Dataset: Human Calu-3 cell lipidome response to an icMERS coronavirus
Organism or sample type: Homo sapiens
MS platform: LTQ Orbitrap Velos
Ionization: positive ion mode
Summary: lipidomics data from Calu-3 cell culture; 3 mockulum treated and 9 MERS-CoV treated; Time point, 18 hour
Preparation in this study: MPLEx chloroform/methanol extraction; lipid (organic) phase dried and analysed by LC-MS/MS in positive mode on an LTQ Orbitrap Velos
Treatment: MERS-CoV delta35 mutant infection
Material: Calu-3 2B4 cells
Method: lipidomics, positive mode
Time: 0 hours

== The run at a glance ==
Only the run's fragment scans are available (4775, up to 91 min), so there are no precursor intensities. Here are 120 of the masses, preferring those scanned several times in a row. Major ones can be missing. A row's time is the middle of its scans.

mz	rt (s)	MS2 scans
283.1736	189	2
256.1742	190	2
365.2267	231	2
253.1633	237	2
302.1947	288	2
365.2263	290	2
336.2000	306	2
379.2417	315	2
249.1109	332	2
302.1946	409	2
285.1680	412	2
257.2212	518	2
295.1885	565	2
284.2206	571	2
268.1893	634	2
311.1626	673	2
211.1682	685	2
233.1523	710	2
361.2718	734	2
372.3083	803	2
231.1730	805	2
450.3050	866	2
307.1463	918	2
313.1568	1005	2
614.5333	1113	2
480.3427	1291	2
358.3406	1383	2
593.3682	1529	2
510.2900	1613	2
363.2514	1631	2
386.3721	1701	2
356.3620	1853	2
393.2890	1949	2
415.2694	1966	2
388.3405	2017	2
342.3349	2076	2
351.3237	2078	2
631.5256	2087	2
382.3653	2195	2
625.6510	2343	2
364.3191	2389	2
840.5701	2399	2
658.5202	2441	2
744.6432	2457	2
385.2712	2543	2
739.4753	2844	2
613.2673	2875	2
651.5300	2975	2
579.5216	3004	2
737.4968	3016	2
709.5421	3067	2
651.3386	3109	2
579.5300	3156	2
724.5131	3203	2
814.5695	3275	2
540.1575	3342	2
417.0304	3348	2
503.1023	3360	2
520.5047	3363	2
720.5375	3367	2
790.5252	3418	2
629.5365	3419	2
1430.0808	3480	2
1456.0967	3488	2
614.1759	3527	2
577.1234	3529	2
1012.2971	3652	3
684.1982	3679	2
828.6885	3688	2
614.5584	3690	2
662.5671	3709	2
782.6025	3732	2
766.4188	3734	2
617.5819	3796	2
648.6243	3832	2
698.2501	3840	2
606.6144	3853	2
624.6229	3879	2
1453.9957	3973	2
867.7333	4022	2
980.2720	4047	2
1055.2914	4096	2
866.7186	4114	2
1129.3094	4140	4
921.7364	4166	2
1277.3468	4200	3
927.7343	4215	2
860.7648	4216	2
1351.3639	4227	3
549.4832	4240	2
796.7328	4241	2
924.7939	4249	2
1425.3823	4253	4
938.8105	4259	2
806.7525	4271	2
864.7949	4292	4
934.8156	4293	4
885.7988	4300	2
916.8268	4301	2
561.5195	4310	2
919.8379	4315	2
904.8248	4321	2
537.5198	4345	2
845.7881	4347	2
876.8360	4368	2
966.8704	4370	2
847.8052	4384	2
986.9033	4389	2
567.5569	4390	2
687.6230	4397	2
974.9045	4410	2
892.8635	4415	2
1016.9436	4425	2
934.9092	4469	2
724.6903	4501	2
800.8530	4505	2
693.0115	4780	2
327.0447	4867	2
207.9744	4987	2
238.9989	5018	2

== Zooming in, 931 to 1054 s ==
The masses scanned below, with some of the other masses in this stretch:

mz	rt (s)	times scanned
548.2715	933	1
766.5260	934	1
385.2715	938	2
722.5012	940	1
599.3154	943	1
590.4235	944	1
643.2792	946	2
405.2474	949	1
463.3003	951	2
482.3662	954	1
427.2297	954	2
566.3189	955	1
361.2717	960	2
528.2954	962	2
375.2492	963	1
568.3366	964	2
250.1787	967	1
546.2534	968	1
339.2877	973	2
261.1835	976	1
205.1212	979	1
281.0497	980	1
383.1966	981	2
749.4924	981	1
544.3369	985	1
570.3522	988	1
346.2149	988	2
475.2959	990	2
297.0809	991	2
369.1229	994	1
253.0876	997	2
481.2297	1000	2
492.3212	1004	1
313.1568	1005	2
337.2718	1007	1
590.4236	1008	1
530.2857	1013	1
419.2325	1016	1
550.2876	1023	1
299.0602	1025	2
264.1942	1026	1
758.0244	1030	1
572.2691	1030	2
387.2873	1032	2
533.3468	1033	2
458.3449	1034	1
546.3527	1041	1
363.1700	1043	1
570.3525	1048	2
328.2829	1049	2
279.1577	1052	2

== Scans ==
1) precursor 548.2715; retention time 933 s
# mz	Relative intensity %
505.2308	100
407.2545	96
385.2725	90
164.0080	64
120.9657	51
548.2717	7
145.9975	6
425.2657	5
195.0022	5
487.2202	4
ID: A weak lead: LPE 22:6, C27H44NO7P, [M+Na]+.
Peak formulas, by exact mass: 548.2717: C27H44NNaO7P+ (precursor); 505.2308: C25H39NaO7P+; 487.2202: C25H37NaO6P+; 407.2545: C25H36NaO3+; 385.2725: C25H37O3+; 195.0022: C3H9NaO6P+; 164.0080: C2H8NNaO4P+; 145.9975: C2H6NNaO3P+

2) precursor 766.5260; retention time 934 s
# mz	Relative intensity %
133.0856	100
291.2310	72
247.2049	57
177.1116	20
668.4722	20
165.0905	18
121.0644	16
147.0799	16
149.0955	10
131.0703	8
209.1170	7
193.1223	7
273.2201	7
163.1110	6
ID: The ion is C39H76NO13+.
Peak formulas, by exact mass: 668.4722: C37H66NO9+; 291.2310: C19H31O2+; 273.2201: C19H29O+; 247.2049: C17H27O+; 209.1170: C12H17O3+; 193.1223: C12H17O2+; 177.1116: C8H17O4+; 165.0905: C10H13O2+; 163.1110: C11H15O+; 149.0955: C10H13O+; 147.0799: C10H11O+; 133.0856: C6H13O3+; 131.0703: C6H11O3+; 121.0644: C8H9O+

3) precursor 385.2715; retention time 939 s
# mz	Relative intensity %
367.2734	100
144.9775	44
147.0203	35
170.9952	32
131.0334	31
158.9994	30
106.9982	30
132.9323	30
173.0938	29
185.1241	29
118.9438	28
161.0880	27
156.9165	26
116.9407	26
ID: Tentative composition C25H37O3+. Some main peaks are unassigned, so the spectrum may be mixed.

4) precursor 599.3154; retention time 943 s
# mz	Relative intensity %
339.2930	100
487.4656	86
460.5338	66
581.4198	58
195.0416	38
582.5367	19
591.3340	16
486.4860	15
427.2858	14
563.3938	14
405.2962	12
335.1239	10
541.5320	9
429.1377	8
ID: Tentative composition C27H52O12P+. Some main peaks are unassigned, so the spectrum may be mixed.

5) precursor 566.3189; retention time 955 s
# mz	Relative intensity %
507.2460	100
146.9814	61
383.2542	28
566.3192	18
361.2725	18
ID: Probably LPC 20:4, C28H50NO7P, as [M+Na]+.
Peak formulas, by exact mass: 566.3192: C28H50NNaO7P+ (precursor); 507.2460: C25H41NaO7P+; 361.2725: C23H37O3+; 146.9814: C2H5NaO4P+

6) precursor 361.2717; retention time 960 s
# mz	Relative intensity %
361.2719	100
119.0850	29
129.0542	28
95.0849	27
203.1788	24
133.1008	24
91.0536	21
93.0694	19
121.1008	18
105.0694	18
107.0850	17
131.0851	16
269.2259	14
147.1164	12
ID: The ion is C23H37O3+.
Peak formulas, by exact mass: 361.2719: C23H37O3+ (precursor); 269.2259: C20H29+; 203.1788: C15H23+; 147.1164: C11H15+; 133.1008: C10H13+; 131.0851: C10H11+; 129.0542: C6H9O3+; 121.1008: C9H13+; 119.0850: C9H11+; 107.0850: C8H11+; 105.0694: C8H9+; 95.0849: C7H11+; 93.0694: C7H9+; 91.0536: C7H7+

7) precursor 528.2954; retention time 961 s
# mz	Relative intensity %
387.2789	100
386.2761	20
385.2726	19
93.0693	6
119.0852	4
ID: Losses from the precursor: C2H8NO4P to 387.2789. Low-mass fragments fit 93.0693 C7H9+.

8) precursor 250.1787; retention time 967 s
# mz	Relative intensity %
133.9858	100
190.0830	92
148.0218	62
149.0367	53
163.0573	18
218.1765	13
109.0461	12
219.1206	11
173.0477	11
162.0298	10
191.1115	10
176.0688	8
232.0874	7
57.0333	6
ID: Tentative composition C15H24NO2+. Some main peaks are unassigned, so the spectrum may be mixed.

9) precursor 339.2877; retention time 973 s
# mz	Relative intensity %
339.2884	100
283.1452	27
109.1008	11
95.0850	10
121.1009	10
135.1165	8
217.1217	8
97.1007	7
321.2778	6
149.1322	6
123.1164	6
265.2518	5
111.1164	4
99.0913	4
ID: The ion is C21H39O3+.
Peak formulas, by exact mass: 339.2884: C21H39O3+ (precursor); 321.2778: C21H37O2+; 265.2518: C18H33O+; 149.1322: C11H17+; 135.1165: C10H15+; 123.1164: C9H15+; 121.1009: C9H13+; 111.1164: C8H15+; 109.1008: C8H13+; 97.1007: C7H13+; 95.0850: C7H11+

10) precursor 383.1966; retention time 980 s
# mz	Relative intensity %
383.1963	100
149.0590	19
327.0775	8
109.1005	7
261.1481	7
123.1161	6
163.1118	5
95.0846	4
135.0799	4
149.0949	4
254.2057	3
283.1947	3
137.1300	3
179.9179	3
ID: Low-mass fragments fit 163.1118 C11H15O+, 123.1161 C9H15+, 109.1005 C8H13+, 95.0846 C7H11+.

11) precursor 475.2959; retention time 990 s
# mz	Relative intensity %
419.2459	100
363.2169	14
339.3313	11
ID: The ion is C28H44O4P+. This scan alone may not settle the call.

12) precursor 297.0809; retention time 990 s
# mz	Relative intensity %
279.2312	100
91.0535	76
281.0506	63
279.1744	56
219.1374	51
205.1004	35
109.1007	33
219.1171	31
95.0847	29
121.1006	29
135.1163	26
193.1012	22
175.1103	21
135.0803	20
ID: Low-mass fragments fit 135.0803 C9H11O+, 95.0847 C7H11+, 91.0535 C7H7+. Commonly read as 91.0535 (benzyl or tropylium), though other structures fit.

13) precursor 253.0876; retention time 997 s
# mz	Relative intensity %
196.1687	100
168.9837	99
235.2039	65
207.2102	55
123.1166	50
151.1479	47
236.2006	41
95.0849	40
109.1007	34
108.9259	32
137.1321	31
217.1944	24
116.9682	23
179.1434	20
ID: Low-mass fragments fit 123.1166 C9H15+, 109.1007 C8H13+, 95.0849 C7H11+.

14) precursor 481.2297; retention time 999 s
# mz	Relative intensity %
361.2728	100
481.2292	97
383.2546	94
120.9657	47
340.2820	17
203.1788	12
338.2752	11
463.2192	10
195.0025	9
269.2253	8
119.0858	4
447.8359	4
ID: Losses from the precursor: H2O to 463.2192, H3PO4 to 383.2546.

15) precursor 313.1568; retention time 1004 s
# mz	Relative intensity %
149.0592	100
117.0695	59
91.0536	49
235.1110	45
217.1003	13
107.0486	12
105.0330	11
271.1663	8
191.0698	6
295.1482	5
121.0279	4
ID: Tentative composition C23H21O+. This spectrum alone may not be enough to confirm it.
Chance of each structure for C23H20O [M+H]+: 1,3,5-triphenylpent-4-en-1-one, O=C(CC(C=Cc1ccccc1)c1ccccc1)c1ccccc1 (10%); none of these (90%)
Peak formulas, by exact mass: 295.1482: C23H19+; 235.1110: C17H15O+; 217.1003: C17H13+; 117.0695: C9H9+; 107.0486: C7H7O+; 105.0330: C7H5O+; 91.0536: C7H7+

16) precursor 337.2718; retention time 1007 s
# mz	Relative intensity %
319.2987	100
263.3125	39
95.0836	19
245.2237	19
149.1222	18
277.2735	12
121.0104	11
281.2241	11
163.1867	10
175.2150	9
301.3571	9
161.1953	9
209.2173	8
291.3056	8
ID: Tentative composition C21H37O3+. Some main peaks are unassigned, so the spectrum may be mixed.

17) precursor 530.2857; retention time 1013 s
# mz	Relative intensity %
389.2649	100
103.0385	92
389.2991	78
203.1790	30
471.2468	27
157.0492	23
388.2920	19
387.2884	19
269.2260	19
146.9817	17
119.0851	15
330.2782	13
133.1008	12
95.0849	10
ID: The ion is C26H45NO8P+. This scan alone may not settle the call.

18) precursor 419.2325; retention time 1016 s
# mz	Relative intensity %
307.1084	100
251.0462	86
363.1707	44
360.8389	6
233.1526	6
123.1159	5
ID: [M+H]+ of C24H35O4P; a weak lead is CC(C)(C)c1ccc(OP(=O)(O)Oc2ccccc2C(C)(C)C)c(C(C)(C)C)c1 or something close to it. Likely class: Organic phosphoric acids and derivatives.
Chance of each structure for C24H35O4P [M+H]+: CC(C)(C)c1ccc(OP(=O)(O)Oc2ccccc2C(C)(C)C)c(C(C)(C)C)c1 (11%); CC(C)(C)c1ccc(OP(=O)(O)Oc2ccc(C(C)(C)C)cc2C(C)(C)C)cc1 (in silico) (5%); none of these (84%)
Peak formulas, by exact mass: 363.1707: C20H28O4P+; 307.1084: C16H20O4P+; 251.0462: C12H12O4P+; 123.1159: C9H15+

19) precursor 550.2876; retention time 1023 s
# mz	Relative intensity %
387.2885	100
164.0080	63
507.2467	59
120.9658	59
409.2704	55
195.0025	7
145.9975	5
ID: Probably LPE 22:5, C27H46NO7P, as [M+Na]+.
Peak formulas, by exact mass: 507.2467: C25H41NaO7P+; 387.2885: C25H39O3+; 195.0025: C3H9NaO6P+; 164.0080: C2H8NNaO4P+; 145.9975: C2H6NNaO3P+

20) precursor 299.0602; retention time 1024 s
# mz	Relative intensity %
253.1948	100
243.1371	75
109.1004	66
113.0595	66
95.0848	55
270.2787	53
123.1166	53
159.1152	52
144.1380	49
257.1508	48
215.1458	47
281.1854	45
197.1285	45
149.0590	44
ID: Low-mass fragments fit 95.0848 C7H11+.

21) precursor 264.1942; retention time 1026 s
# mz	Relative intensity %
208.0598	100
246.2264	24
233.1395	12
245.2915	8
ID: Tentative composition C16H26NO2+. Some main peaks are unassigned, so the spectrum may be mixed.

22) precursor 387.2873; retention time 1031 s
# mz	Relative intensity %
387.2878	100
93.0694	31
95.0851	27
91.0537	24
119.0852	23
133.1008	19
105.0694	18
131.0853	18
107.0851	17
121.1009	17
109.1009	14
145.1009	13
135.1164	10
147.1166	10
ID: The ion is C25H39O3+.
Peak formulas, by exact mass: 387.2878: C25H39O3+ (precursor); 147.1166: C11H15+; 145.1009: C11H13+; 135.1164: C10H15+; 133.1008: C10H13+; 131.0853: C10H11+; 121.1009: C9H13+; 119.0852: C9H11+; 109.1009: C8H13+; 107.0851: C8H11+; 105.0694: C8H9+; 95.0851: C7H11+; 93.0694: C7H9+; 91.0537: C7H7+

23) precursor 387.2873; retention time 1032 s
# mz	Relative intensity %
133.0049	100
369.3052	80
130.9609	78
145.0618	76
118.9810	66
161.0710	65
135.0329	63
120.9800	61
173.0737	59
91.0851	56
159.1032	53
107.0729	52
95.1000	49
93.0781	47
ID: The ion is C25H39O3+. This scan alone may not settle the call. Some main peaks are unassigned, so the spectrum may be mixed.

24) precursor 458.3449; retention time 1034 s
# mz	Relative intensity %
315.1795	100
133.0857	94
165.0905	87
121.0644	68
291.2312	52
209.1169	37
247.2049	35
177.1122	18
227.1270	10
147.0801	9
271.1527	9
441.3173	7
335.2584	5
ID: Ion C25H48NO6+, likely [M+NH4]+ of C25H44O6; structure open. Likely class: Benzene and substituted derivatives.
Chance of each structure for C25H44O6 [M+NH4]+: CCCCCCC(C)(C)c1ccc(OCCOCCOCCOCCOCCO)cc1 (43%); CCCCCCCCCc1ccc(OCCOCCOCCOCCOCCO)cc1 (11%); CCCCCC(C)(CC)c1ccc(OCCOCCOCCOCCOCCO)cc1 (4%); CCC(C)CCC(CC)c1ccc(OCCOCCOCCOCCOCCO)cc1 (4%); none of these (38%)
Peak formulas, by exact mass: 315.1795: C16H27O6+; 271.1527: C14H23O5+; 247.2049: C17H27O+; 227.1270: C12H19O4+; 209.1169: C12H17O3+; 165.0905: C10H13O2+; 147.0801: C10H11O+; 121.0644: C8H9O+

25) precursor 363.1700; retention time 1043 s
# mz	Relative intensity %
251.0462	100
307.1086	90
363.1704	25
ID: Ion C20H28O4P+, likely [M+H]+ of C20H27O4P; structure open. Likely class: Organic phosphoric acids and derivatives.
Chance of each structure for C20H27O4P [M+H]+: bis(4-tert-butylphenyl) hydrogen phosphate, CC(C)(C)c1ccc(OP(=O)(O)Oc2ccc(C(C)(C)C)cc2)cc1 (28%); bis(2-tert-butylphenyl) hydrogen phosphate, CC(C)(C)c1ccccc1OP(=O)(O)Oc1ccccc1C(C)(C)C (8%); none of these (64%)
Peak formulas, by exact mass: 363.1704: C20H28O4P+ (precursor); 307.1086: C16H20O4P+; 251.0462: C12H12O4P+

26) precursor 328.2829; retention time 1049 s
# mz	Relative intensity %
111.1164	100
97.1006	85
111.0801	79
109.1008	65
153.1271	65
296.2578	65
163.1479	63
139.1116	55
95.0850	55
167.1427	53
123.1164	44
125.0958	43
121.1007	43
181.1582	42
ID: Ion C19H38NO3+, likely [M+H]+ of C19H37NO3; structure open.
Peak formulas, by exact mass: 296.2578: C18H34NO2+; 181.1582: C12H21O+; 167.1427: C11H19O+; 163.1479: C12H19+; 153.1271: C10H17O+; 139.1116: C9H15O+; 125.0958: C8H13O+; 123.1164: C9H15+; 121.1007: C9H13+; 111.1164: C8H15+; 111.0801: C7H11O+; 109.1008: C8H13+; 97.1006: C7H13+; 95.0850: C7H11+

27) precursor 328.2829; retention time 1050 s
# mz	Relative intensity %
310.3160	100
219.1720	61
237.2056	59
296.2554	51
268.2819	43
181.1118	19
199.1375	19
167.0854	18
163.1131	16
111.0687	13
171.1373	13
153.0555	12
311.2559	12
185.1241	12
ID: Tentative composition C19H38NO3+. Some main peaks are unassigned, so the spectrum may be mixed.

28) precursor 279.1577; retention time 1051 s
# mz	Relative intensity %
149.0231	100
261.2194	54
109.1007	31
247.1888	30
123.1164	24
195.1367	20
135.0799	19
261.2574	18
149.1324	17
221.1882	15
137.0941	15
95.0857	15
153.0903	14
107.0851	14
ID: Ion C16H23O4+, likely [M+H]+ of C16H22O4; structure open. Likely class: Benzene and substituted derivatives.
Peak formulas, by exact mass: 195.1367: C12H19O2+; 153.0903: C9H13O2+; 149.1324: C11H17+; 149.0231: C8H5O3+; 135.0799: C9H11O+; 123.1164: C9H15+; 109.1007: C8H13+; 107.0851: C8H11+; 95.0857: C7H11+

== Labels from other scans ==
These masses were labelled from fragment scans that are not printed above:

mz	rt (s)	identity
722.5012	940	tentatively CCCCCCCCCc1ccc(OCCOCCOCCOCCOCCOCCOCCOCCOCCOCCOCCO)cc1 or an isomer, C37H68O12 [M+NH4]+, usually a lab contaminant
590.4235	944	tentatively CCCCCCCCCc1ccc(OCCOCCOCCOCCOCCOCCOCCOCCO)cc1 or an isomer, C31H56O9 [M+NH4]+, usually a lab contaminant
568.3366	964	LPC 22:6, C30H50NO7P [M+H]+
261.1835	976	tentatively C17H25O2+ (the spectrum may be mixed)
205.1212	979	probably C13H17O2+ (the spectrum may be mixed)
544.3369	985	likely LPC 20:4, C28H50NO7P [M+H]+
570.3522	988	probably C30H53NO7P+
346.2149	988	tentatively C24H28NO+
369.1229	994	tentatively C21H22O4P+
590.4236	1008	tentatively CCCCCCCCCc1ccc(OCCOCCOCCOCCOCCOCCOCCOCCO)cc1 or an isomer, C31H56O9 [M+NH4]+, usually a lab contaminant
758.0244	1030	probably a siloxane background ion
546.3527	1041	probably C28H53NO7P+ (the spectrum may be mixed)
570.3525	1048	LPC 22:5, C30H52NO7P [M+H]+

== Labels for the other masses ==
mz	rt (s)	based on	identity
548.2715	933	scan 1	tentatively LPE 22:6, C27H44NO7P [M+Na]+
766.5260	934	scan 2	C39H76NO13+
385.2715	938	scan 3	tentatively C25H37O3+ (the spectrum may be mixed)
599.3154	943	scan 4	tentatively C27H52O12P+ (the spectrum may be mixed)
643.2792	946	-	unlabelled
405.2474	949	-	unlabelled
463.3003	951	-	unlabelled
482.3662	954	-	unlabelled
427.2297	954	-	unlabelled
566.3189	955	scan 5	likely LPC 20:4, C28H50NO7P [M+Na]+
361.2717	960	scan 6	C23H37O3+
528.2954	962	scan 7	unlabelled
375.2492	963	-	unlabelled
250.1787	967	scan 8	tentatively C15H24NO2+ (the spectrum may be mixed)
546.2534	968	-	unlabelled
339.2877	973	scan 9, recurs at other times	C21H39O3+ (perhaps background, or a peak's tail)
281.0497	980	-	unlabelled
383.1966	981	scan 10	unlabelled
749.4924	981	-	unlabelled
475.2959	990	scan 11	probably C28H44O4P+
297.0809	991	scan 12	unlabelled
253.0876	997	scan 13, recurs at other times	unlabelled (perhaps background, or a peak's tail)
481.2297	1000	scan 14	unlabelled
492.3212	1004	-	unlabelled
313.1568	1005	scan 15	tentatively C23H21O+
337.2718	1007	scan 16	tentatively C21H37O3+ (the spectrum may be mixed)
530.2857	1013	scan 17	probably C26H45NO8P+
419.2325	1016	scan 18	tentatively CC(C)(C)c1ccc(OP(=O)(O)Oc2ccccc2C(C)(C)C)c(C(C)(C)C)c1 or an isomer, C24H35O4P [M+H]+, usually a lab contaminant
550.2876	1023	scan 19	likely LPE 22:5, C27H46NO7P [M+Na]+
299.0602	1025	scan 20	unlabelled
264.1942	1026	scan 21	tentatively C16H26NO2+ (the spectrum may be mixed)
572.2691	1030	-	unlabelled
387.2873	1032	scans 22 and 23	C25H39O3+
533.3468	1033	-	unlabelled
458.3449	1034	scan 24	probably C25H44O6 [M+NH4]+
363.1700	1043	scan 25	probably C20H27O4P [M+H]+
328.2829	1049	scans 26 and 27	probably C19H37NO3 [M+H]+
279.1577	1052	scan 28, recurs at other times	probably C16H22O4 [M+H]+ (perhaps background, or a peak's tail)